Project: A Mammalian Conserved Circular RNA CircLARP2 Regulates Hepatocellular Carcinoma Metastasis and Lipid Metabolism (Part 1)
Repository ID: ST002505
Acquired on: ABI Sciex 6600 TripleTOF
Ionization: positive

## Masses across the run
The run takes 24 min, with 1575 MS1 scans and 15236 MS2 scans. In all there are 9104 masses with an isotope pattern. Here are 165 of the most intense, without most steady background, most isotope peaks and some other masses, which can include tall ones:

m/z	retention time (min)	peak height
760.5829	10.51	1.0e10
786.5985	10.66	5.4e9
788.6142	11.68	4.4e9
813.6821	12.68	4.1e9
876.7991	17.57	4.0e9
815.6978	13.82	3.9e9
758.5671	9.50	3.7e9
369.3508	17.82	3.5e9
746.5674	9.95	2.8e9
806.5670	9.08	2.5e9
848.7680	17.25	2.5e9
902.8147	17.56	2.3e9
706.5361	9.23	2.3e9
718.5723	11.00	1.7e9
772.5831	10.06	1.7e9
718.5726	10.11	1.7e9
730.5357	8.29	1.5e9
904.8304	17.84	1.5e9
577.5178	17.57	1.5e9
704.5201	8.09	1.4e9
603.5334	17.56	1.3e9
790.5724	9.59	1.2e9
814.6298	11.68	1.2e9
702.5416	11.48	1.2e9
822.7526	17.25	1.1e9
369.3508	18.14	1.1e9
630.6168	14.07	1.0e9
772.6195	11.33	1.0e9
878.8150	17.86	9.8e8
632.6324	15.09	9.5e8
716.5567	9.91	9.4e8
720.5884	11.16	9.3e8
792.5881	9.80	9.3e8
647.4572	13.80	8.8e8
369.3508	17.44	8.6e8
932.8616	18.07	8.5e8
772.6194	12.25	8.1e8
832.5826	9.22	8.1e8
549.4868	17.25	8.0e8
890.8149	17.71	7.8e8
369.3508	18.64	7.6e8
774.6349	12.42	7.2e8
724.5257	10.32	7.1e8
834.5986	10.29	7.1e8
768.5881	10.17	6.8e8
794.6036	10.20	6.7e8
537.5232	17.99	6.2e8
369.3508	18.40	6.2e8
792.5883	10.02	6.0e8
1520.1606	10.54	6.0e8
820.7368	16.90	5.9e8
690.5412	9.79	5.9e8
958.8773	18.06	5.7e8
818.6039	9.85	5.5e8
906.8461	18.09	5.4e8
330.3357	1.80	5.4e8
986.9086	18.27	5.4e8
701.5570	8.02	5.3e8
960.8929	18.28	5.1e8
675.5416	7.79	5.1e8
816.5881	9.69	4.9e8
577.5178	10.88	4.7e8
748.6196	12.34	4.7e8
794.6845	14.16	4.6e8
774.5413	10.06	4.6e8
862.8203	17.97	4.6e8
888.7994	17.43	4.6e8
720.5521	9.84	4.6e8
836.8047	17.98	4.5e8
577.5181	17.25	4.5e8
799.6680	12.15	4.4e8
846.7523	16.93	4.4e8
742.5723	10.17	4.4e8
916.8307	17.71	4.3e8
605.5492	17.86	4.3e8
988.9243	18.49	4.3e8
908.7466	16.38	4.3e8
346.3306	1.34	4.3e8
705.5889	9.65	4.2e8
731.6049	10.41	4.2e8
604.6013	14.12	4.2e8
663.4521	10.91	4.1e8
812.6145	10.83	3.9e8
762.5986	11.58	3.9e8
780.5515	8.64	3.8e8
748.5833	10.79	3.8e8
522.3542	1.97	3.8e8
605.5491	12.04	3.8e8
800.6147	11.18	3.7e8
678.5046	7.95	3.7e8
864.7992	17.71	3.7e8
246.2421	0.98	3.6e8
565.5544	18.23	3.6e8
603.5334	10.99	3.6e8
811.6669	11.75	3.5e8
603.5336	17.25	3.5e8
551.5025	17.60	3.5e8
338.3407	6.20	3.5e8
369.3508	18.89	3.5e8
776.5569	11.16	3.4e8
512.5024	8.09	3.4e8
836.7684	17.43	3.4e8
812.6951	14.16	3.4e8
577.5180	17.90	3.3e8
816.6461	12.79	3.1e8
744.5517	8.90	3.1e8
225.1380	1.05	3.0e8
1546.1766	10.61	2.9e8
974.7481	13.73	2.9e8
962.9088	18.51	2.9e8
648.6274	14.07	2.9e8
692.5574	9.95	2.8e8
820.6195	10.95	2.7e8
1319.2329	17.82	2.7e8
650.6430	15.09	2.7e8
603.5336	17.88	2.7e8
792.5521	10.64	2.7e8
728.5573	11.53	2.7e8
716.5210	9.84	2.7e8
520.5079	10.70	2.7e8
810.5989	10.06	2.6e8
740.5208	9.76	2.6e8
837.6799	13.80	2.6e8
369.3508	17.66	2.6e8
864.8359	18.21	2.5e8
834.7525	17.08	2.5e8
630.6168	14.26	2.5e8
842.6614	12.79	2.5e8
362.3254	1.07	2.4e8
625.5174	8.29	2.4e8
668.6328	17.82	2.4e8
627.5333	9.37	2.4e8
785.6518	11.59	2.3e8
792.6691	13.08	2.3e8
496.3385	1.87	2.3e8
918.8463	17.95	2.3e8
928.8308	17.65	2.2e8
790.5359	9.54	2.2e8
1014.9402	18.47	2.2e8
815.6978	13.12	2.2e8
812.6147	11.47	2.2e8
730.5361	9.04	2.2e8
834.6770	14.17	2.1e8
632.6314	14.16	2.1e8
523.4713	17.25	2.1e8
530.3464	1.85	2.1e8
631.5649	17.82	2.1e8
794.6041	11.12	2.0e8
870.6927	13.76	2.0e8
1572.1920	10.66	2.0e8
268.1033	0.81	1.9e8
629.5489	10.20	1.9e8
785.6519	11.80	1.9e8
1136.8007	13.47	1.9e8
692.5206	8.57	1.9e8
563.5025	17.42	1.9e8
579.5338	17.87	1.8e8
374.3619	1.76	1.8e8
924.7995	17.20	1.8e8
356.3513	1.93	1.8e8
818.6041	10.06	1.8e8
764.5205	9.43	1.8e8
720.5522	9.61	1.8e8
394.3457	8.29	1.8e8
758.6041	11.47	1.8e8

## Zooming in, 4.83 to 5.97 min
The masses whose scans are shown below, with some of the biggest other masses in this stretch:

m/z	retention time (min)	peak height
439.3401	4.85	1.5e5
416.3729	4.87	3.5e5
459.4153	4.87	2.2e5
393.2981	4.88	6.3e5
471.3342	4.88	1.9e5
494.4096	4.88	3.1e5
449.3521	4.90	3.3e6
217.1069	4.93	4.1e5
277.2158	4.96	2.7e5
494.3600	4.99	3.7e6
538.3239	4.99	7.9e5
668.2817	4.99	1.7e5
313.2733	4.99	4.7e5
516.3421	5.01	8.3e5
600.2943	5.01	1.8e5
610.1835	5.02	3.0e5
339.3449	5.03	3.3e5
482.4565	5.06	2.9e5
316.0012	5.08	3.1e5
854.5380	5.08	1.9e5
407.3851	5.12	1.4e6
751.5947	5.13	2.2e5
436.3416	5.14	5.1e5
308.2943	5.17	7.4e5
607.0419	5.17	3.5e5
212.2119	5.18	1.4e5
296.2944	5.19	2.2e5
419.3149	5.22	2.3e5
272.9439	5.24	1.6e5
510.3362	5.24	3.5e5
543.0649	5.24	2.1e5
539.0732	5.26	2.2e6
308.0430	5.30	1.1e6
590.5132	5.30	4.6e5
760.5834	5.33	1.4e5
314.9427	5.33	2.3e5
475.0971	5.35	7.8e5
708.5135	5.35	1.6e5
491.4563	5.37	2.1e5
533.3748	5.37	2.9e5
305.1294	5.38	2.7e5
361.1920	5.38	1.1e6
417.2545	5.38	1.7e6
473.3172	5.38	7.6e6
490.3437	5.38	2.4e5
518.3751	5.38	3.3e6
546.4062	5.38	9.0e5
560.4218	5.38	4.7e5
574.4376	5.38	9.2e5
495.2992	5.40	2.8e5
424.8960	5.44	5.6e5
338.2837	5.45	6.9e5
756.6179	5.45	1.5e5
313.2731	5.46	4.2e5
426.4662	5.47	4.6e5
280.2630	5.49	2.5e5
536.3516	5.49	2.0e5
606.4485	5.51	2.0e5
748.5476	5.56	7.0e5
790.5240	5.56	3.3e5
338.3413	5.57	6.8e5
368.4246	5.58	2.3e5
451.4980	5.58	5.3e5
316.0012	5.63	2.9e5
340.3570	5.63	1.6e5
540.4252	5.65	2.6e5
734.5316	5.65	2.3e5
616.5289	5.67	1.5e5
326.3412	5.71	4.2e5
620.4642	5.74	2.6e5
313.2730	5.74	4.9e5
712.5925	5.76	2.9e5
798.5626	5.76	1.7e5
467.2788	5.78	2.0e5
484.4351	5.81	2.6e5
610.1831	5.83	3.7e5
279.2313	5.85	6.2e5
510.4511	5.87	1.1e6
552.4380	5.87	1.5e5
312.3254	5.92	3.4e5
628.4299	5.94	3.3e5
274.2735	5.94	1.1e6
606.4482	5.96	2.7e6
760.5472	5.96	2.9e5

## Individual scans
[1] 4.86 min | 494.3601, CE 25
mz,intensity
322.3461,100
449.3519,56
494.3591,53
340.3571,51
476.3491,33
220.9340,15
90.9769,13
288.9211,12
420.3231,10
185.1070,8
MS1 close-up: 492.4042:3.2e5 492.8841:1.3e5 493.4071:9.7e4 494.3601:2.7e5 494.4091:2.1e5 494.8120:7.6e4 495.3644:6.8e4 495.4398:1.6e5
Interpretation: A weak lead: LPE O-20:1, C25H52NO6P, [M+H]+. Another ion of the same compound would help confirm this. The spectrum may be mixed.
Peak formulas, by exact mass:
  m/z 494.3591 precursor
  m/z 476.3491 C25H51NO5P+ (loss of H2O)
  m/z 420.3231 C22H47NO4P+ (loss of C3H6O2)
  m/z 340.3571 C22H46NO+
  m/z 322.3461 C22H44N+

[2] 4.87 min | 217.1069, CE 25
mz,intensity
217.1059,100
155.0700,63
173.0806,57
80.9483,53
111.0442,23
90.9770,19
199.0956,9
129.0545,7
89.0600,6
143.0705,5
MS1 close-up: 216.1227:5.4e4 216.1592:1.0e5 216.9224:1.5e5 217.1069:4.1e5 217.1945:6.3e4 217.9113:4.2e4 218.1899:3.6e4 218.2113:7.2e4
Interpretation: Likely formula C10H16O5 ([M+H]+, ion C10H17O5+).
Peak formulas, by exact mass:
  m/z 217.1059 precursor
  m/z 173.0806 C8H13O4+ (loss of C2H4O)
  m/z 155.0700 C8H11O3+ (loss of C2H6O2)
  m/z 143.0705 C7H11O3+ (loss of C3H6O2)
  m/z 129.0545 C6H9O3+ (loss of C4H8O2)
  m/z 111.0442 C6H7O2+
  m/z 89.0600 C4H9O2+
Possible structures (probability):
  29% Lactone G (AA-DEG), O=C1CCCCC(=O)OCCOCCO1 as [M+H]+
  5% bis(2-hydroxyethyl) hexanedioate, O=C(CCCCC(=O)OCCO)OCCO as [M+H-H2O]+
  66% not listed

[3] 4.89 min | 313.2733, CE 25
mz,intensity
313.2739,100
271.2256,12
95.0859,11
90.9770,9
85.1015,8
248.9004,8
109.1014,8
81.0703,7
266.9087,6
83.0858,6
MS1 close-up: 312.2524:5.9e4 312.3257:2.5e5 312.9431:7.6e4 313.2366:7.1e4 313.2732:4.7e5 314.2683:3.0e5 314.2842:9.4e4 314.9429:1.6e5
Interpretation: The ion is C19H37O3+.
Peak formulas, by exact mass:
  m/z 313.2739 precursor
  m/z 109.1014 C8H13+
  m/z 95.0859 C7H11+
  m/z 85.1015 C6H13+
  m/z 83.0858 C6H11+
  m/z 81.0703 C6H9+

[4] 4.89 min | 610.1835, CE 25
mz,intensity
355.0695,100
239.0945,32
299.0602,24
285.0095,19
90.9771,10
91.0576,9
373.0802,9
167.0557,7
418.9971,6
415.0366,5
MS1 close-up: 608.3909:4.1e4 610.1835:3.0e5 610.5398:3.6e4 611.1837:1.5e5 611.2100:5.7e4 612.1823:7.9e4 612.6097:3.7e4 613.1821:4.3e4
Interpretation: Reads as siloxane background ion.

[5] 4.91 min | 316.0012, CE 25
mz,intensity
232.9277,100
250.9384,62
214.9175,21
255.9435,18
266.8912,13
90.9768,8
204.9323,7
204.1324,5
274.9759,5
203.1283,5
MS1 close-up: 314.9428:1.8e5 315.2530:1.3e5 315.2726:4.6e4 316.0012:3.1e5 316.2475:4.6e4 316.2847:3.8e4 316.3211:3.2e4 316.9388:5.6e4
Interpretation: Reads as inorganic or metal-containing ion.

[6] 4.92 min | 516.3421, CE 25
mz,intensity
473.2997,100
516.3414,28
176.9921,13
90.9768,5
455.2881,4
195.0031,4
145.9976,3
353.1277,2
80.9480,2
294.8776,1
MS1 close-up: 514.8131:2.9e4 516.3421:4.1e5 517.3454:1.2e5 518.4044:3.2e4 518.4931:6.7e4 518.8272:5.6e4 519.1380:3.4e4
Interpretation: Elutes with scan 1, and the two masses fit one molecule, C25H52NO6P, as [M+H]+ there and [M+Na]+ here. Likely the lipid LPE O-20:1 (C25H52NO6P, [M+Na]+).
Peak formulas, by exact mass:
  m/z 516.3414 precursor
  m/z 473.2997 C23H47NaO6P+ (loss of C2H5N)
  m/z 176.9921 C3H7NaO5P+

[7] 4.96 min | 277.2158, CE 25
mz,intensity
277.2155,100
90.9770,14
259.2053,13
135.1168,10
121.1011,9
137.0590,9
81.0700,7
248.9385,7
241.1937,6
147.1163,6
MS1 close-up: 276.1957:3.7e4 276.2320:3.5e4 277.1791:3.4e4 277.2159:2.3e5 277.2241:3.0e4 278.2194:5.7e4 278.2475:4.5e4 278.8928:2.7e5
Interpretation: The ion is C18H29O2+.
Peak formulas, by exact mass:
  m/z 277.2155 precursor
  m/z 259.2053 C18H27O+ (loss of H2O)
  m/z 147.1163 C11H15+
  m/z 137.0590 C8H9O2+
  m/z 135.1168 C10H15+
  m/z 121.1011 C9H13+
  m/z 81.0700 C6H9+

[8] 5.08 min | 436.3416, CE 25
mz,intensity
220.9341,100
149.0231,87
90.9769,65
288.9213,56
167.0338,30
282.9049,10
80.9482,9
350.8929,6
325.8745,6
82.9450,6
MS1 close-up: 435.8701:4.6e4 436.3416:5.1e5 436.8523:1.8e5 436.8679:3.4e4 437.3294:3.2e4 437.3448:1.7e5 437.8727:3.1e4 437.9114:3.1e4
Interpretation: The ion is C26H46NO4+. Another ion of the same compound would help confirm this. Some main peaks are unassigned, so the spectrum may be mixed.

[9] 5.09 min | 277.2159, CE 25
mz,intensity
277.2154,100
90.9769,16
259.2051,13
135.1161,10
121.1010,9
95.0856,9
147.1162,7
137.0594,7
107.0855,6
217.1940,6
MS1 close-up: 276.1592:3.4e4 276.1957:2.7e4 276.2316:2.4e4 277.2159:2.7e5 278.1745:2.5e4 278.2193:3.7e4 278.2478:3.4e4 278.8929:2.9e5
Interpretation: The ion is C18H29O2+.
Peak formulas, by exact mass:
  m/z 277.2154 precursor
  m/z 259.2051 C18H27O+ (loss of H2O)
  m/z 147.1162 C11H15+
  m/z 137.0594 C8H9O2+
  m/z 135.1161 C10H15+
  m/z 121.1010 C9H13+
  m/z 107.0855 C8H11+
  m/z 95.0856 C7H11+

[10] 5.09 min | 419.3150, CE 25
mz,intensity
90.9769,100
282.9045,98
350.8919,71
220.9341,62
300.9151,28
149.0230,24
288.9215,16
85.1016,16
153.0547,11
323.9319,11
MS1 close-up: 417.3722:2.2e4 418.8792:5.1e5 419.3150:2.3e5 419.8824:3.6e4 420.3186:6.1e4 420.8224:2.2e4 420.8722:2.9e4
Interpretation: The ion is C26H43O4+. Some main peaks are unassigned, so the spectrum may be mixed. The spectrum may be mixed.

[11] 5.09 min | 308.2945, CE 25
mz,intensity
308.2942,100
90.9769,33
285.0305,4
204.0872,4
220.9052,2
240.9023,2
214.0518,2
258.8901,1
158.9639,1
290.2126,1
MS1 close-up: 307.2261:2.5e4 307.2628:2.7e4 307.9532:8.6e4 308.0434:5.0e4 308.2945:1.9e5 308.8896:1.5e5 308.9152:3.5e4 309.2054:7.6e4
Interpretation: Ion formula probably C20H38NO+. This spectrum alone may not be enough to confirm it.

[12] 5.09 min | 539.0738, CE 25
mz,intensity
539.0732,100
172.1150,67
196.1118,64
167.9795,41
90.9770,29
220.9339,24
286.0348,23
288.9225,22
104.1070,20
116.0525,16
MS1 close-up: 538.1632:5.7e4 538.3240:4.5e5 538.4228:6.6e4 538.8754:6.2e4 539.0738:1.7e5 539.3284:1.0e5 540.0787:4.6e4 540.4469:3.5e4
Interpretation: Small ions: 104.1070 C5H14NO+. Often a marker: 104.1070 (choline); isomers are possible. No formula scored well. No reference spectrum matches. The spectrum may be mixed.

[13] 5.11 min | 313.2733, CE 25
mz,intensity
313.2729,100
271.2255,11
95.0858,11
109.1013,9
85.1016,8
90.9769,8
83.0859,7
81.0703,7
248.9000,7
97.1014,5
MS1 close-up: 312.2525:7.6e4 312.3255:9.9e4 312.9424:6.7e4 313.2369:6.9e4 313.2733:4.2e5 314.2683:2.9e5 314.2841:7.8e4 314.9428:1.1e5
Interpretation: The ion is C19H37O3+.
Peak formulas, by exact mass:
  m/z 313.2729 precursor
  m/z 109.1013 C8H13+
  m/z 97.1014 C7H13+
  m/z 95.0858 C7H11+
  m/z 85.1016 C6H13+
  m/z 83.0859 C6H11+
  m/z 81.0703 C6H9+

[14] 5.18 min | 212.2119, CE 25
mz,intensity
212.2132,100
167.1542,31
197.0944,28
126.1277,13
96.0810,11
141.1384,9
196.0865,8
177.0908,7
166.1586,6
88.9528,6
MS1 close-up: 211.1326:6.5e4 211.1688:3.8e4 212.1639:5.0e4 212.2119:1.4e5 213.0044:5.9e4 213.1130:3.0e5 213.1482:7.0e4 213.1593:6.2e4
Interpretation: Ion formula probably C12H26N3+. This spectrum alone may not be enough to confirm it.

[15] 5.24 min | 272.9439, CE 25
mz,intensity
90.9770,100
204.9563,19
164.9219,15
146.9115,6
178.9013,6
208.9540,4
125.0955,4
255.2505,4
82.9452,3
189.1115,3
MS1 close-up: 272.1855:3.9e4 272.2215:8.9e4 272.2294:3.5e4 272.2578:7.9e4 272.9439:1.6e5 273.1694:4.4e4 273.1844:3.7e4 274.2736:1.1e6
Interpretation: Reads as inorganic or metal-containing ion.

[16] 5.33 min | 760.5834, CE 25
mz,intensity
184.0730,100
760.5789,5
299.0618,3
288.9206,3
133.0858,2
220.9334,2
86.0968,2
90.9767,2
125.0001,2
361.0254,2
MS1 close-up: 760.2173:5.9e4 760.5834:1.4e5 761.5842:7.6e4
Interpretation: Lipid: PC 34:1 (C42H82NO8P, [M+H]+).
Peak formulas, by exact mass:
  m/z 760.5789 precursor
  m/z 184.0730 C5H15NO4P+

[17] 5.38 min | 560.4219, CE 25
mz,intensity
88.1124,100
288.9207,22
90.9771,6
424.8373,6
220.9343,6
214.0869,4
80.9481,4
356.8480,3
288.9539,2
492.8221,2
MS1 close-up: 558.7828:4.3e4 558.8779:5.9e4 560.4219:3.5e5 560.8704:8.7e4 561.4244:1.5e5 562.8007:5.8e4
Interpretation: Small ions: 88.1124 C5H14N+. Tentative formulas, best first: C34H59NO3P+, score 0.09. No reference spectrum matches.

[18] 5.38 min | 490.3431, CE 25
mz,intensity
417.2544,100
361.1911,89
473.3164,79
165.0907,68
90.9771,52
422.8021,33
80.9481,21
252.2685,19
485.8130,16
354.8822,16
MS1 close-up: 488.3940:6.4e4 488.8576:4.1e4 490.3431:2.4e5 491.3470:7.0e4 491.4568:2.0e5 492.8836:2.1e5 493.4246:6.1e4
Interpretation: Ion formula probably C29H49NO3P+. Another ion of the same compound would help confirm this.

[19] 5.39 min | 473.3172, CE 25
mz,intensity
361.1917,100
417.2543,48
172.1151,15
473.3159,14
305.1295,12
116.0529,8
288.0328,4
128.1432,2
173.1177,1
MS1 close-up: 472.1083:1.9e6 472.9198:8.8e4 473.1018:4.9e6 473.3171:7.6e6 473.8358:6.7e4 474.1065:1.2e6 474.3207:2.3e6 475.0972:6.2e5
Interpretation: Elutes with scan 18, and the two masses fit one molecule, C29H45O3P, as [M+NH4]+ there and [M+H]+ here. So this ion is probably C29H46O3P+.

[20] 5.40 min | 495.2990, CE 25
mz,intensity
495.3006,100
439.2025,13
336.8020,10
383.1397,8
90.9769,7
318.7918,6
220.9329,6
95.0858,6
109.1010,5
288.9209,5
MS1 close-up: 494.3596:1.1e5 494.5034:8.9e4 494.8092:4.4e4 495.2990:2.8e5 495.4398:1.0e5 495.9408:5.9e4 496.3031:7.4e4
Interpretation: Comes out with scan 18, and the two masses fit one molecule, C29H45O3P, as [M+NH4]+ there and [M+Na]+ here. That would make the ion C29H45NaO3P+.

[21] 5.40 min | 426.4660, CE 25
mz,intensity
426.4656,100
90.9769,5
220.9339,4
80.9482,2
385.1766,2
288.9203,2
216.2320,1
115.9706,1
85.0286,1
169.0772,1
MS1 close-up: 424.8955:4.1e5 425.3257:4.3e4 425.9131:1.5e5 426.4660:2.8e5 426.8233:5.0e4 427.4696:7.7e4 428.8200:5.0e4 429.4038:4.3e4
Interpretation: Ion formula probably C28H60NO+. This spectrum alone may not be enough to confirm it.

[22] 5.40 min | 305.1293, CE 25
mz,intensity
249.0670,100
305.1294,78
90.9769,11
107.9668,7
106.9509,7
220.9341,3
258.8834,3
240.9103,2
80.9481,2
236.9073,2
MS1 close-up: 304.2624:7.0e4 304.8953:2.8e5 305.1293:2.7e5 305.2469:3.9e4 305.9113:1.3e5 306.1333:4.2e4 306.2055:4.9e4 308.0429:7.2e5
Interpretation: Losses from the precursor: C4H8 to 249.0670. Tentative formulas, best first: C17H22O3P+, score 0.25. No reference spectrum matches. The spectrum may be mixed.

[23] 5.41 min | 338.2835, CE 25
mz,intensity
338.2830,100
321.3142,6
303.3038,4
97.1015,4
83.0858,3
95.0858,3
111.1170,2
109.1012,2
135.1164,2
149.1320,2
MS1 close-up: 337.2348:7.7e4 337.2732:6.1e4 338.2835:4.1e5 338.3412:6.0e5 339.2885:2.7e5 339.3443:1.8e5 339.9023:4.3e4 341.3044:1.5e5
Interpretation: Small ions: 111.1170 C8H15+, 109.1012 C8H13+, 97.1015 C7H13+, 95.0858 C7H11+, 83.0858 C6H11+. No formula scored well. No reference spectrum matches. The spectrum may be mixed.

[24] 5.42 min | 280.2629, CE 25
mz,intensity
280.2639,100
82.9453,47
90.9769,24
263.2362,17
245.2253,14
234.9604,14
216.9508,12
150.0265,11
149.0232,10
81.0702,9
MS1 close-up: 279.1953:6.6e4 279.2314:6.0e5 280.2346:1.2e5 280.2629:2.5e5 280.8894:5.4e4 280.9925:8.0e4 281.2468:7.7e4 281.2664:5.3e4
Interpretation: The ion is C18H34NO+. Another ion of the same compound would help confirm this.

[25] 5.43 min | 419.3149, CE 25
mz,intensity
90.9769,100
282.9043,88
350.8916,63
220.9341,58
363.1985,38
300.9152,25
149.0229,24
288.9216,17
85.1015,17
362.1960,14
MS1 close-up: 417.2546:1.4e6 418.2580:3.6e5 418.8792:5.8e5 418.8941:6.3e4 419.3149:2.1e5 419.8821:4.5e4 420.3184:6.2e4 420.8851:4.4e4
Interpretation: The ion is C26H43O4+. Some main peaks are unassigned, so the spectrum may be mixed. The spectrum may be mixed.

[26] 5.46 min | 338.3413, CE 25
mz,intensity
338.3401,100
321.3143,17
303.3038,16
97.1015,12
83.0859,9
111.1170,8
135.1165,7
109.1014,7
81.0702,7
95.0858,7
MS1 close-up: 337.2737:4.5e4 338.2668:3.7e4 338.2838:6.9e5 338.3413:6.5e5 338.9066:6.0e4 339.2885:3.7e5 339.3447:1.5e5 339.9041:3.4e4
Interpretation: The ion is C22H44NO+. Class: Fatty Acyls. The spectrum may be mixed.
Peak formulas, by exact mass:
  m/z 338.3401 precursor
  m/z 135.1165 C10H15+
  m/z 111.1170 C8H15+
  m/z 109.1014 C8H13+
  m/z 97.1015 C7H13+
  m/z 95.0858 C7H11+
  m/z 83.0859 C6H11+
  m/z 81.0702 C6H9+

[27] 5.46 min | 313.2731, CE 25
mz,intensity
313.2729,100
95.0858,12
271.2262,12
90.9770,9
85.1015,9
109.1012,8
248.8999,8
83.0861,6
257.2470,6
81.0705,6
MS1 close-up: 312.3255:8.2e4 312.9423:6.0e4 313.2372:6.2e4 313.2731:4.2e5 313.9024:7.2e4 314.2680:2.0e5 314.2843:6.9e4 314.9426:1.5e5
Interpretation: Likely the lipid MG 16:0 (C19H38O4, [M+H-H2O]+).
Peak formulas, by exact mass:
  m/z 313.2729 precursor
  m/z 271.2262 C16H31O3+ (loss of C3H6)
  m/z 257.2470 C16H33O2+ (loss of C3H4O)
  m/z 109.1012 C8H13+
  m/z 95.0858 C7H11+
  m/z 85.1015 C6H13+
  m/z 83.0861 C6H11+
  m/z 81.0705 C6H9+

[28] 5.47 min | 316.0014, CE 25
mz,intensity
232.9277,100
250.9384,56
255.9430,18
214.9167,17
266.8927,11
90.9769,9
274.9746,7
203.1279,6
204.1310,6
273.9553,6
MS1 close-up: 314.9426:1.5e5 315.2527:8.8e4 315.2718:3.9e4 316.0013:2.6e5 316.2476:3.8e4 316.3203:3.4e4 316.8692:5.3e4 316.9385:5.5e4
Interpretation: Reads as inorganic or metal-containing ion.

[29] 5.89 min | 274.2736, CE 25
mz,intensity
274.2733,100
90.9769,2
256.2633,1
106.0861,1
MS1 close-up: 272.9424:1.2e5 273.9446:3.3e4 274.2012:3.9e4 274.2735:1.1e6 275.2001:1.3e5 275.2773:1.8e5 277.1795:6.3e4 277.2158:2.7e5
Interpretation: The ion is C16H36NO2+.

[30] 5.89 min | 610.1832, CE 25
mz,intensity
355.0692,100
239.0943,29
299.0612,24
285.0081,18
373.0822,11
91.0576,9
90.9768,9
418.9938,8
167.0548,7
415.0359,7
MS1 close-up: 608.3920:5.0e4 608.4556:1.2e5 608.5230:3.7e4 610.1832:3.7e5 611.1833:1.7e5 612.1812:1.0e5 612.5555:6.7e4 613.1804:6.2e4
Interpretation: Reads as siloxane background ion.

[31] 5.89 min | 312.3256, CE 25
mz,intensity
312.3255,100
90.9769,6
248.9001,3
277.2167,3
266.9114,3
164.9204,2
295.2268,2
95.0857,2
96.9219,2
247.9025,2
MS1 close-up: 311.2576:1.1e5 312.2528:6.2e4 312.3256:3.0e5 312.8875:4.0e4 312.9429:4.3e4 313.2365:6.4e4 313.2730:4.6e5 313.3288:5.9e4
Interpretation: Ion formula probably C20H42NO+. This spectrum alone may not be enough to confirm it.

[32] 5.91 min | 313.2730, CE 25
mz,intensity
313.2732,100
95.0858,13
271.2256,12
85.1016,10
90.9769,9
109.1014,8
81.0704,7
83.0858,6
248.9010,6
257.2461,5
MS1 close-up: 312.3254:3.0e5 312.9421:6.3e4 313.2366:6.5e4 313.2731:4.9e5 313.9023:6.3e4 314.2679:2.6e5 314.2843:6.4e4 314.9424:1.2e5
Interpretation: Likely the lipid MG 16:0 (C19H38O4, [M+H-H2O]+).
Peak formulas, by exact mass:
  m/z 313.2732 precursor
  m/z 109.1014 C8H13+
  m/z 95.0858 C7H11+
  m/z 85.1016 C6H13+
  m/z 83.0858 C6H11+
  m/z 81.0704 C6H9+

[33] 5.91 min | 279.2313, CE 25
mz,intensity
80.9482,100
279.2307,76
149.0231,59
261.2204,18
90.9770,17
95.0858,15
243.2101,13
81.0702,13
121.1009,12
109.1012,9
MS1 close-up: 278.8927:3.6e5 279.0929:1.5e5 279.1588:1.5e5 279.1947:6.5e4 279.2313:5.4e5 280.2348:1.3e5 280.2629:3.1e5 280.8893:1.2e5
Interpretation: The ion is C18H31O2+. The spectrum may be mixed.

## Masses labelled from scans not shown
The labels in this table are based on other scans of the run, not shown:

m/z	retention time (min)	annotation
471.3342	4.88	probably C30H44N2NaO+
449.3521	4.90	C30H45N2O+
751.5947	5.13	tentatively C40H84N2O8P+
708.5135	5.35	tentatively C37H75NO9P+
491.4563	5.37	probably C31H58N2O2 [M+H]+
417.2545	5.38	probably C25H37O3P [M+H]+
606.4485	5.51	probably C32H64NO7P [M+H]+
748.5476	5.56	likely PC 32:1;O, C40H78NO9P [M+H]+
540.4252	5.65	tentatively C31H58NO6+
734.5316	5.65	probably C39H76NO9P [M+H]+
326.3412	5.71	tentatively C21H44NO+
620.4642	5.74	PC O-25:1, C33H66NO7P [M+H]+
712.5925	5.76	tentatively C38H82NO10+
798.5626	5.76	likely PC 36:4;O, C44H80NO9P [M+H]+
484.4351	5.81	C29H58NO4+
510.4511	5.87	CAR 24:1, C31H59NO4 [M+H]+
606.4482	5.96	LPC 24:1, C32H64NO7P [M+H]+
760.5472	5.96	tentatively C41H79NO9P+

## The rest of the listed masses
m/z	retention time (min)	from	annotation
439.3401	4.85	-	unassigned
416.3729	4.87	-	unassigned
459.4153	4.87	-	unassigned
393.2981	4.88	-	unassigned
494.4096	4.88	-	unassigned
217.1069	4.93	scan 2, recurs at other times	probably C10H16O5 [M+H]+ (perhaps background, or a peak's tail)
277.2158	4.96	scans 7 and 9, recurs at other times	C18H29O2+ (perhaps background, or a peak's tail)
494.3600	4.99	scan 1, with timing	probably [M+H]+ of the molecule that gives 516.3421 (likely LPE O-20:1)
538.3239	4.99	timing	probably [M+2Na-H]+ of the molecule that gives 516.3421 (likely LPE O-20:1)
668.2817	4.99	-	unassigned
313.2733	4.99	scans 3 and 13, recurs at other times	C19H37O3+ (perhaps background, or a peak's tail)
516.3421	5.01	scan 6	likely LPE O-20:1, C25H52NO6P [M+Na]+
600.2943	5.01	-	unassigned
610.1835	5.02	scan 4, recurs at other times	probably a siloxane background ion (perhaps background, or a peak's tail)
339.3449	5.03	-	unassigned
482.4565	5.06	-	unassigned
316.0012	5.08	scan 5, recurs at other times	probably an inorganic or metal-containing ion (perhaps background, or a peak's tail)
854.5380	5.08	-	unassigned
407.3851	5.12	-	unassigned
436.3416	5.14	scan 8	probably C26H46NO4+ (the spectrum may be mixed)
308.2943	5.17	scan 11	tentatively C20H38NO+
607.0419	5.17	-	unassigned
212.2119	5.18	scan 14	tentatively C12H26N3+
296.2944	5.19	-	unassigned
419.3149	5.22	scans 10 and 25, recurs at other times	probably C26H43O4+ (the spectrum may be mixed) (perhaps background, or a peak's tail)
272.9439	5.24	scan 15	probably an inorganic or metal-containing ion
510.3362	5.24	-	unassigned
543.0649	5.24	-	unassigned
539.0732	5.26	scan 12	unassigned
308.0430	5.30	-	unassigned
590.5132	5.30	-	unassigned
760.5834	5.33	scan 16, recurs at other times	PC 34:1, C42H82NO8P [M+H]+ (perhaps background, or a peak's tail)
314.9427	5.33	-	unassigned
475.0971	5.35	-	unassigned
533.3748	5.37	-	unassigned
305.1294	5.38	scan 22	unassigned
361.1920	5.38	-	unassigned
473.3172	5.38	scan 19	tentatively C29H46O3P+, which with 495.2992 and 490.3437 fits [M+H]+ of C29H45O3P
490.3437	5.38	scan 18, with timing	probably [M+NH4]+ of the molecule that gives 473.3172 (tentatively C29H45O3P)
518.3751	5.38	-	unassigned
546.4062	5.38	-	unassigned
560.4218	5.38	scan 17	unassigned
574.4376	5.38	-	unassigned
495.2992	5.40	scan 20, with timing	probably [M+Na]+ of the molecule that gives 473.3172 (tentatively C29H45O3P)
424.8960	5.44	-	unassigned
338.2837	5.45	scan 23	unassigned
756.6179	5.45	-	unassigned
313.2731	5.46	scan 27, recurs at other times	likely MG 16:0, C19H38O4 [M+H-H2O]+ (perhaps background, or a peak's tail)
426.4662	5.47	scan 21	tentatively C28H60NO+
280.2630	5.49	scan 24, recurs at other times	probably C18H34NO+ (perhaps background, or a peak's tail)
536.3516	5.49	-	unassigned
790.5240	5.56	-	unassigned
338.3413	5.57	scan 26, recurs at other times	C22H44NO+ (the spectrum may be mixed) (perhaps background, or a peak's tail)
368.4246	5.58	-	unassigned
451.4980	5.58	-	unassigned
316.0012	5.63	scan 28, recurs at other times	probably an inorganic or metal-containing ion (perhaps background, or a peak's tail)
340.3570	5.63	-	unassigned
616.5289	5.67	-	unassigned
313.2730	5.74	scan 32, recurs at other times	likely MG 16:0, C19H38O4 [M+H-H2O]+ (perhaps background, or a peak's tail)
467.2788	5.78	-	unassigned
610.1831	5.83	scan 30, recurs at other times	probably a siloxane background ion (perhaps background, or a peak's tail)
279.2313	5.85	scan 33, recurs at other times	probably C18H31O2+ (the spectrum may be mixed) (perhaps background, or a peak's tail)
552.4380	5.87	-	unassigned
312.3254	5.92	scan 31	tentatively C20H42NO+
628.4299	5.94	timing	probably [M+Na]+ of the molecule that gives 606.4482 (LPC 24:1)
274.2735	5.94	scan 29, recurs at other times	probably C16H36NO2+ (perhaps background, or a peak's tail)

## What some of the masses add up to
- At 5.01 min, 3 masses probably come from one molecule, likely LPE O-20:1 (C25H52NO6P): 516.3421 [M+Na]+, 494.3600 [M+H]+ and 538.3239 [M+2Na-H]+.
- At 5.38 min, 3 masses probably come from one molecule, C29H45O3P: 473.3172 [M+H]+, 495.2992 [M+Na]+ and 490.3437 [M+NH4]+.
- At 5.96 min, 2 masses probably come from one molecule, LPC 24:1 (C32H64NO7P): 606.4482 [M+H]+ and 628.4299 [M+Na]+.